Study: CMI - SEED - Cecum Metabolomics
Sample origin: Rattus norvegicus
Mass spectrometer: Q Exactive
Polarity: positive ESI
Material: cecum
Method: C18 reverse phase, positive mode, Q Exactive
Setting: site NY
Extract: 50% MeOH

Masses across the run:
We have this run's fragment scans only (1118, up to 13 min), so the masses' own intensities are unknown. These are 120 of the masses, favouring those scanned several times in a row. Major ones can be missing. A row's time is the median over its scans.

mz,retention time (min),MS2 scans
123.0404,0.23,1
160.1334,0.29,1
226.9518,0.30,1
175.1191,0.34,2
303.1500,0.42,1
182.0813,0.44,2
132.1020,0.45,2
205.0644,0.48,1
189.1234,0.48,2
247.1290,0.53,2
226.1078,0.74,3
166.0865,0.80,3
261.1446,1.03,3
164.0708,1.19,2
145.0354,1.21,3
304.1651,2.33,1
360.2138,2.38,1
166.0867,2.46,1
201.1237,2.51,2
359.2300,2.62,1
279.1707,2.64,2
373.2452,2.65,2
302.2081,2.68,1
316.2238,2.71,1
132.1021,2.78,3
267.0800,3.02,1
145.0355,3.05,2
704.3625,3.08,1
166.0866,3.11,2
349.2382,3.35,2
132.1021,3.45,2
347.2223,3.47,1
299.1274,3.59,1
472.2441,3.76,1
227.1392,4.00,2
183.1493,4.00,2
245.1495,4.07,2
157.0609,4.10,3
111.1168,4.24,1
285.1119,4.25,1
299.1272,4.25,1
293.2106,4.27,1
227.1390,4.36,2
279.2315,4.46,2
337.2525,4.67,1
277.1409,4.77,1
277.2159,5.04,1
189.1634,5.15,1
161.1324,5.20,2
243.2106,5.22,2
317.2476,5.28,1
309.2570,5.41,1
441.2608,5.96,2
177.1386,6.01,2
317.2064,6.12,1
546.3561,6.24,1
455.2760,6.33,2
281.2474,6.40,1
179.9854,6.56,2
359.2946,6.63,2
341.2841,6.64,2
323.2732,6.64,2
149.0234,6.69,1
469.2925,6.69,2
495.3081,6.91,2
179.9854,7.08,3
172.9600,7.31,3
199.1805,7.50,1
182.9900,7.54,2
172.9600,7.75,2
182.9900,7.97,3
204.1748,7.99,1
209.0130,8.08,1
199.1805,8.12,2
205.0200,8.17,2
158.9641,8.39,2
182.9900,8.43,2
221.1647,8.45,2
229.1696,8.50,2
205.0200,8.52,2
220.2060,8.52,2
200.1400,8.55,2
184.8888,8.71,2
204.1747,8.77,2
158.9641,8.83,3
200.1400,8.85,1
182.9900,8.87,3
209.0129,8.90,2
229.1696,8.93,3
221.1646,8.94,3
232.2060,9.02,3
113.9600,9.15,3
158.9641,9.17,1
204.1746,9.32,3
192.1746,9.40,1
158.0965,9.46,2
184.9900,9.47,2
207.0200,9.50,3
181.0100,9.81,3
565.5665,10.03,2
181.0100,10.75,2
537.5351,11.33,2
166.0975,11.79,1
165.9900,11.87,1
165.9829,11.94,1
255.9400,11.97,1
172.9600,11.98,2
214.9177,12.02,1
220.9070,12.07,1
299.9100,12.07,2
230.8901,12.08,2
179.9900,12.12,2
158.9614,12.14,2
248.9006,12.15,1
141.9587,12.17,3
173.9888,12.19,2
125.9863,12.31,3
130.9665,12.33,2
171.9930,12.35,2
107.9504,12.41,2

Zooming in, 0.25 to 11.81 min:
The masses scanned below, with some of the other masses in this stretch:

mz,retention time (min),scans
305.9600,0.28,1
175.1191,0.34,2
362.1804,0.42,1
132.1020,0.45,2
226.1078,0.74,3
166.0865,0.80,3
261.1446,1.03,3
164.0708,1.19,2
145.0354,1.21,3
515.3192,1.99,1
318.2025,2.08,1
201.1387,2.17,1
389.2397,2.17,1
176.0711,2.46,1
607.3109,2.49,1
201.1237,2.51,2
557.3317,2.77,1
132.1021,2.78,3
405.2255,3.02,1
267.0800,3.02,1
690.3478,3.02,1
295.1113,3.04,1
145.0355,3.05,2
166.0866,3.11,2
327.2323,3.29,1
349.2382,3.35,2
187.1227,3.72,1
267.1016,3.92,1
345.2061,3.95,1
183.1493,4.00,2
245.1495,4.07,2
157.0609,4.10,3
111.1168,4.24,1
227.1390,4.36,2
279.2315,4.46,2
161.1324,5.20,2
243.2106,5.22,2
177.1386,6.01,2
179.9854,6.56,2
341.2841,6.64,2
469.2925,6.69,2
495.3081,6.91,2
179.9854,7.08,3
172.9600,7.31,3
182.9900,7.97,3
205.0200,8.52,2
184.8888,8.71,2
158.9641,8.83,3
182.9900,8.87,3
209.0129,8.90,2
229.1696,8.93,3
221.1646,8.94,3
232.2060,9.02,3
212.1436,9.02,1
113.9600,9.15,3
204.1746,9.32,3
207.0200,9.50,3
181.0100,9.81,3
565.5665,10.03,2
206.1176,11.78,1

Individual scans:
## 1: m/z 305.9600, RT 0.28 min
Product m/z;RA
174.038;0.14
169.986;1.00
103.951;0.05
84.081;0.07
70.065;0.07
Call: Fragments with one fitting formula: 84.081 C5H10N+, 70.065 C4H8N+. No formula scored well. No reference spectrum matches.

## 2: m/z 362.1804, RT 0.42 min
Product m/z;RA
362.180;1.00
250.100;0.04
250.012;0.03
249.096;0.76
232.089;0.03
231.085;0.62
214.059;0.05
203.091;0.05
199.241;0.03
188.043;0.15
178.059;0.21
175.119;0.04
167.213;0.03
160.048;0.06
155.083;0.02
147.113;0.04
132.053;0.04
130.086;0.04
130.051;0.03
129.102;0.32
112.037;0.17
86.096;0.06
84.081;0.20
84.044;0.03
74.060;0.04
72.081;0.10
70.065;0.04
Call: Ion C15H25N5NaO4+, likely [M+Na]+ of C15H25N5O4; structure open. (p = 0.96). Likely class: Polypeptides.
Structure candidates for C15H25N5O4 [M+Na]+, most likely first: CCC(C)C(NC(=O)C(Cc1cnc[nH]1)NC(=O)C(C)N)C(=O)O (6%) | CC(C)CC(NC(=O)C(Cc1cnc[nH]1)NC(=O)C(C)N)C(=O)O (4%) | not listed (90%)
Assigned peaks: 70.065 C4H8N+ | 72.081 C4H10N+ | 74.060 C3H8NO+ | 84.044 C4H6NO+ | 84.081 C5H10N+ | 86.096 C5H12N+ | 112.037 C3H7NNaO2+ | 129.102 C6H13N2O+ | 130.051 C5H8NO3+ | 130.086 C6H12NO2+ | 132.053 C5H7N3Na+ | 147.113 C6H15N2O2+ | 160.048 C6H7N3NaO+ | 175.119 C6H15N4O2+ | 178.059 C6H9N3NaO2+ | 188.043 C7H7N3NaO2+ | 203.091 C8H12N4NaO+ | 214.059 C9H9N3NaO2+ | 231.085 C9H12N4NaO2+ | 249.096 C9H14N4NaO3+ | 362.180 precursor

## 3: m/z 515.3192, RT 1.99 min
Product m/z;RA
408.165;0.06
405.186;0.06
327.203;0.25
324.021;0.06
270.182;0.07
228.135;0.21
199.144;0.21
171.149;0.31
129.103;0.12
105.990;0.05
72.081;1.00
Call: Ion C23H43N6O7+, likely [M+H]+ of C23H42N6O7; structure open. (p = 0.93).
Assigned peaks: 72.081 C4H10N+ | 129.103 C6H13N2O+ | 171.149 C9H19N2O+ | 199.144 C10H19N2O2+ | 228.135 C10H18N3O3+ | 270.182 C13H24N3O3+ | 327.203 C15H27N4O4+

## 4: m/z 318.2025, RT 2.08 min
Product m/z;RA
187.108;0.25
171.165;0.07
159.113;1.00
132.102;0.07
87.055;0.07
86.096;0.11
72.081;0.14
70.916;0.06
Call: Ion C14H28N3O5+, likely [M+H]+ of C14H27N3O5; structure open. (p = 0.99). Likely class: Carboxylic acids and derivatives.
Structure candidates for C14H27N3O5 [M+H]+, most likely first: Ser-Val-Leu, CC(C)CC(NC(=O)C(NC(=O)C(N)CO)C(C)C)C(=O)O (15%) | Ser-Val-Ile, CCC(C)C(NC(=O)C(NC(=O)C(N)CO)C(C)C)C(=O)O (12%) | not listed (73%)
Assigned peaks: 72.081 C4H10N+ | 86.096 C5H12N+ | 87.055 C3H7N2O+ | 132.102 C6H14NO2+ | 159.113 C7H15N2O2+ | 187.108 C8H15N2O3+

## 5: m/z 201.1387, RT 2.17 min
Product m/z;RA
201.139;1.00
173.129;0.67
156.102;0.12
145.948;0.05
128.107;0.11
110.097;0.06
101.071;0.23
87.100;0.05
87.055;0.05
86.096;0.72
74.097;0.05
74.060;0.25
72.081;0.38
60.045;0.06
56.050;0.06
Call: Composition C13H17N2+; not identified further. A better scan would help confirm this.

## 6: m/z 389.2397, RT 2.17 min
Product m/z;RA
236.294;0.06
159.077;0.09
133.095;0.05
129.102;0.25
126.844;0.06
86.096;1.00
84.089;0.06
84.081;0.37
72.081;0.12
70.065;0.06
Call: Ion C17H33N4O6+, likely [M+H]+ of C17H32N4O6; structure open. (p = 0.85).
Assigned peaks: 70.065 C4H8N+ | 72.081 C4H10N+ | 84.081 C5H10N+ | 86.096 C5H12N+ | 129.102 C6H13N2O+ | 159.077 C6H11N2O3+

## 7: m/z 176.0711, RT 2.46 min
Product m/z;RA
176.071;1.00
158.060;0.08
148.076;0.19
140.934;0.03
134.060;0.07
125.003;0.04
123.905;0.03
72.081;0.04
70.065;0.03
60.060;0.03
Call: Composition C10H10NO2+; not identified further. (p = 0.96).
Assigned peaks: 134.060 C8H8NO+ (loss of C2H2O) | 148.076 C9H10NO+ (loss of CO) | 158.060 C10H8NO+ (loss of H2O) | 176.071 precursor

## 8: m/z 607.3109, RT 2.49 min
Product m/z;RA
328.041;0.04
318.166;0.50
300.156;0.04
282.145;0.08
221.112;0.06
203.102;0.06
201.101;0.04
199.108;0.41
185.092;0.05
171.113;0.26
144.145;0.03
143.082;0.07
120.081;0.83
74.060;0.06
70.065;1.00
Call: Ion C28H43N6O9+, likely [M+H]+ of C28H42N6O9; structure open. (p = 0.93).
Structure candidates for C28H42N6O9 [M+H]+, most likely first: CC(N)C(=O)NC(C)C(=O)NC(Cc1ccccc1)C(=O)N1CCCC1C(=O)NC(C(=O)NC(C(=O)O)C(C)O)C(C)O (in silico) (18%) | not listed (82%)
Assigned peaks: 70.065 C4H8N+ | 74.060 C3H8NO+ | 120.081 C8H10N+ | 143.082 C6H11N2O2+ | 171.113 C8H15N2O2+ | 185.092 C8H13N2O3+ | 199.108 C9H15N2O3+ | 203.102 C8H15N2O4+ | 221.112 C8H17N2O5+ | 282.145 C13H20N3O4+ | 300.156 C13H22N3O5+ | 318.166 C13H24N3O6+

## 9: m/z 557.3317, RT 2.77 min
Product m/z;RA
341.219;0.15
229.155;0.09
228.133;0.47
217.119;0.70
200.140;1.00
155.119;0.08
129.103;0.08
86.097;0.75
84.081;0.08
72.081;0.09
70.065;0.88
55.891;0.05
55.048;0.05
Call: Ion C25H45N6O8+, likely [M+H]+ of C25H44N6O8; structure open. (p = 0.92). Likely class: Polypeptides.
Assigned peaks: 70.065 C4H8N+ | 72.081 C4H10N+ | 84.081 C5H10N+ | 86.097 C5H12N+ | 129.103 C6H13N2O+ | 200.140 C9H18N3O2+ | 217.119 C9H17N2O4+ | 228.133 C8H16N6O2+• | 229.155 C11H21N2O3+

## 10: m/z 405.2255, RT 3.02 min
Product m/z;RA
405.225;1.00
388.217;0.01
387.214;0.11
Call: Ion C21H34NaO6+, likely [M+Na]+ of C21H34O6; structure open. (p = 0.98).
Structure candidates for C21H34O6 [M+Na]+, most likely first: Sarcostin, CC(O)C1(O)CCC2(O)C3(O)CC=C4CC(O)CCC4(C)C3CC(O)C12C (16%) | CC(O)C1(O)CCC2(O)C3CC=C4CC(O)CCC4(C)C3C(O)C2(O)C1C (3%) | not listed (81%)
Assigned peaks: 387.214 C21H32NaO5+ (loss of H2O) | 405.225 precursor

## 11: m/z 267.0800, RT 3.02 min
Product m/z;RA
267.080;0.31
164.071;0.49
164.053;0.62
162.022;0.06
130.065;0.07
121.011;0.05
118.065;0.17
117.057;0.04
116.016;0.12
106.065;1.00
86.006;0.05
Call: Ion C12H15N2O3S+, likely [M+H]+ of C12H14N2O3S; structure open. (p = 0.92). Likely class: Carboxylic acids and derivatives.
Structure candidates for C12H14N2O3S [M+H]+, most likely first: O=C(O)CNC(=O)C1CSC(c2ccccc2)N1 (in silico) (20%) | (2-aminoacetyl) 2-phenyl-1,3-thiazolidine-4-carboxylate, NCC(=O)OC(=O)C1CSC(c2ccccc2)N1 (4%) | not listed (76%)
Assigned peaks: 86.006 C3H4NS+ | 106.065 C7H8N+ | 116.016 C4H6NOS+ | 118.065 C8H8N+ | 121.011 C7H5S+ | 130.065 C9H8N+ | 162.022 C5H8NO3S+ | 164.053 C9H10NS+ | 164.071 C9H10NO2+ | 267.080 precursor

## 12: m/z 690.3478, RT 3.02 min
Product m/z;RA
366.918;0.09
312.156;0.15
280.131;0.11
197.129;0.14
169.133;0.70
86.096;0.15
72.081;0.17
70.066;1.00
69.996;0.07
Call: Composition C32H48N7O10+; not identified further. (p = 0.97). Likely class: Carboxylic acids and derivatives.
Assigned peaks: 70.066 C4H8N+ | 72.081 C4H10N+ | 86.096 C5H12N+ | 169.133 C9H17N2O+ | 197.129 C10H17N2O2+ | 280.131 C14H14N7+

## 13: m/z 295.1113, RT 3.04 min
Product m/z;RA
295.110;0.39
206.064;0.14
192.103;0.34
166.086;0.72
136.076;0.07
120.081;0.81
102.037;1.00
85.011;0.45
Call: Ion C14H19N2O3S+, likely [M+H]+ of C14H18N2O3S; structure open. (p = 0.92). Likely class: Carboxylic acids and derivatives.
Structure candidates for C14H18N2O3S [M+H]+, most likely first: CC1NC(C(=O)NC(Cc2ccccc2)C(=O)O)CS1 (20%) | not listed (80%)
Assigned peaks: 85.011 C4H5S+ | 102.037 C4H8NS+ | 120.081 C8H10N+ | 136.076 C8H10NO+ | 166.086 C9H12NO2+ | 192.103 C11H14NO2+ | 206.064 C11H12NOS+ (loss of C3H7NO2) | 295.110 precursor

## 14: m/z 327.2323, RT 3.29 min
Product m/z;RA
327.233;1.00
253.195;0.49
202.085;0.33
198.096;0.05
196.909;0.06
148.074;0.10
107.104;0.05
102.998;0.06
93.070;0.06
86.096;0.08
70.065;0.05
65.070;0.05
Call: Fragments with one fitting formula: 93.070 C7H9+, 86.096 C5H12N+, 70.065 C4H8N+. Often a marker: 86.096 (leucine or isoleucine immonium); isomers are possible. No formula scored well. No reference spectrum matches.

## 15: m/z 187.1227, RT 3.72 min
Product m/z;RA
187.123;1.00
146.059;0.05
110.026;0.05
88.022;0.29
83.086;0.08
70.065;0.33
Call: Fragments with one fitting formula: 70.065 C4H8N+. Often a marker: 70.065 (proline immonium); isomers are possible. No formula scored well. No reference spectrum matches.

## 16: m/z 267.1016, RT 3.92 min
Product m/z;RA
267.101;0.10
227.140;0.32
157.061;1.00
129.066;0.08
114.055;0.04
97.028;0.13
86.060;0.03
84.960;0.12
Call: Fragments with one fitting formula: 129.066 C5H9N2O2+, 97.028 C5H5O2+. No formula scored well. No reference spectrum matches.

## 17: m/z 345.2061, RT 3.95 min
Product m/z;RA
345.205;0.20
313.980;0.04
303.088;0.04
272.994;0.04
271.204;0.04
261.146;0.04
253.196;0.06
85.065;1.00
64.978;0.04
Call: Composition C21H29O4+; not identified further. (p = 0.99).
Assigned peaks: 85.065 C5H9O+ | 253.196 C19H25+ (loss of C2H4O4) | 345.205 precursor

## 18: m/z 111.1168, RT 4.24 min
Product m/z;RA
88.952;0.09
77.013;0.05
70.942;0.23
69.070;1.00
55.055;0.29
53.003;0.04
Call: Composition C8H15+; not identified further. (p = 1.00).
Assigned peaks: 55.055 C4H7+ (loss of C4H8) | 69.070 C5H9+ (loss of C3H6)

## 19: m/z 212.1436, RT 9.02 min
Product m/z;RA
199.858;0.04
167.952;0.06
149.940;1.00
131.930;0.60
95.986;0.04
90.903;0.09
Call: Reads as inorganic or metal-containing ion. (p = 0.80)

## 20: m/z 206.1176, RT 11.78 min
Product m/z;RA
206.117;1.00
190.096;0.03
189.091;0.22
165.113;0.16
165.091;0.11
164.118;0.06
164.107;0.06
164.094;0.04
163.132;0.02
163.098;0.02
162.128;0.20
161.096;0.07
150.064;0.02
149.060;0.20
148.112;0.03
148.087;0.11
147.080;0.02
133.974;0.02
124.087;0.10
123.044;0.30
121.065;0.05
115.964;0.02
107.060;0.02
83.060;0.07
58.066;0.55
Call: Composition C12H16NO2+; not identified further. (p = 0.99).
Assigned peaks: 58.066 C3H8N+ | 121.065 C8H9O+ (loss of C4H7NO) | 123.044 C7H7O2+ (loss of C5H9N) | 147.080 C10H11O+ (loss of C2H5NO) | 148.112 C10H14N+ (loss of C2H2O2) | 149.060 C9H9O2+ (loss of C3H7N) | 161.096 C11H13O+ (loss of CH3NO) | 162.128 C11H16N+ (loss of CO2) | 164.107 C10H14NO+ (loss of C2H2O) | 165.091 C10H13O2+ (loss of C2H3N) | 189.091 C12H13O2+ (loss of NH3) | 206.117 precursor

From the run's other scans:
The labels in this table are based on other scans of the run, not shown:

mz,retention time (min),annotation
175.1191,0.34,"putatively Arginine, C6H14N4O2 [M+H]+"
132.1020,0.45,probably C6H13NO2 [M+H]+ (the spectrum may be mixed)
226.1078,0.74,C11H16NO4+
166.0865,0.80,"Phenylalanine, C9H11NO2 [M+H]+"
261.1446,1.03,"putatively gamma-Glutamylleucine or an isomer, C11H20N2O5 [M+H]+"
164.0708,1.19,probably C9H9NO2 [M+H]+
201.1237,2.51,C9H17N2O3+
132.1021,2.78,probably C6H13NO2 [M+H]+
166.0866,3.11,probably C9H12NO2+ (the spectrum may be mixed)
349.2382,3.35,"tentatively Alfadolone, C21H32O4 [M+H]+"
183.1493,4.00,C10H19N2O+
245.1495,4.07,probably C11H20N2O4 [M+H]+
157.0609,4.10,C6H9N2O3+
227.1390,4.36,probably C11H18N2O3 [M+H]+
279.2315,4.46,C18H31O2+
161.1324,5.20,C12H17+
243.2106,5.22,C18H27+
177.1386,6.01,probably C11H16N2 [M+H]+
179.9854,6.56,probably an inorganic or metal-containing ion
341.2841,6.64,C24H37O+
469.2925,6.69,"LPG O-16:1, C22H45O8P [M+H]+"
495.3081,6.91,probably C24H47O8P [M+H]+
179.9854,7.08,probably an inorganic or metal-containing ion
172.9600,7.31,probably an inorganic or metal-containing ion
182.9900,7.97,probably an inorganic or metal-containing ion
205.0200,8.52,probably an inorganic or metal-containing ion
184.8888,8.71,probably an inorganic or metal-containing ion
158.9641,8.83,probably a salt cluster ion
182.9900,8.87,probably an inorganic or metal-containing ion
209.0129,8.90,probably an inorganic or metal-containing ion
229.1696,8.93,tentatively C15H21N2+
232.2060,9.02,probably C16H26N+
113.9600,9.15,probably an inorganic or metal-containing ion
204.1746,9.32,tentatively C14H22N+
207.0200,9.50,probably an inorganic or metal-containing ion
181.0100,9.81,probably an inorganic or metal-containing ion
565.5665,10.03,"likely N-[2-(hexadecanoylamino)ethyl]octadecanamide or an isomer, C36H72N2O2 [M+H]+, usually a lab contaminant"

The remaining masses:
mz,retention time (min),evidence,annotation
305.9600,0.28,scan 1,no label
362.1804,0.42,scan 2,probably C15H25N5O4 [M+Na]+
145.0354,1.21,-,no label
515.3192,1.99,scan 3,probably C23H42N6O7 [M+H]+
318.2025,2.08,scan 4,probably C14H27N3O5 [M+H]+
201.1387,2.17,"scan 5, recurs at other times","probably C13H17N2+ (perhaps background, or a peak's tail)"
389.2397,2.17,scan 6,probably C17H32N4O6 [M+H]+
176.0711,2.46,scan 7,C10H10NO2+
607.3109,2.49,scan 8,probably C28H42N6O9 [M+H]+
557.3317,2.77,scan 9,probably C25H44N6O8 [M+H]+
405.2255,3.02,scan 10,probably C21H34O6 [M+Na]+
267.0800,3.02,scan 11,probably C12H14N2O3S [M+H]+
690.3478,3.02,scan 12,C32H48N7O10+
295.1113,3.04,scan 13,probably C14H18N2O3S [M+H]+
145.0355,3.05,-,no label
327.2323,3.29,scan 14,no label
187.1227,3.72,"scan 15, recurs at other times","no label (perhaps background, or a peak's tail)"
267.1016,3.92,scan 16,no label
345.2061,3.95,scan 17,C21H29O4+
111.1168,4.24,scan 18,C8H15+
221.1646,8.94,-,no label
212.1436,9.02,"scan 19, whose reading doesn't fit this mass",no label
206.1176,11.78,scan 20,C12H16NO2+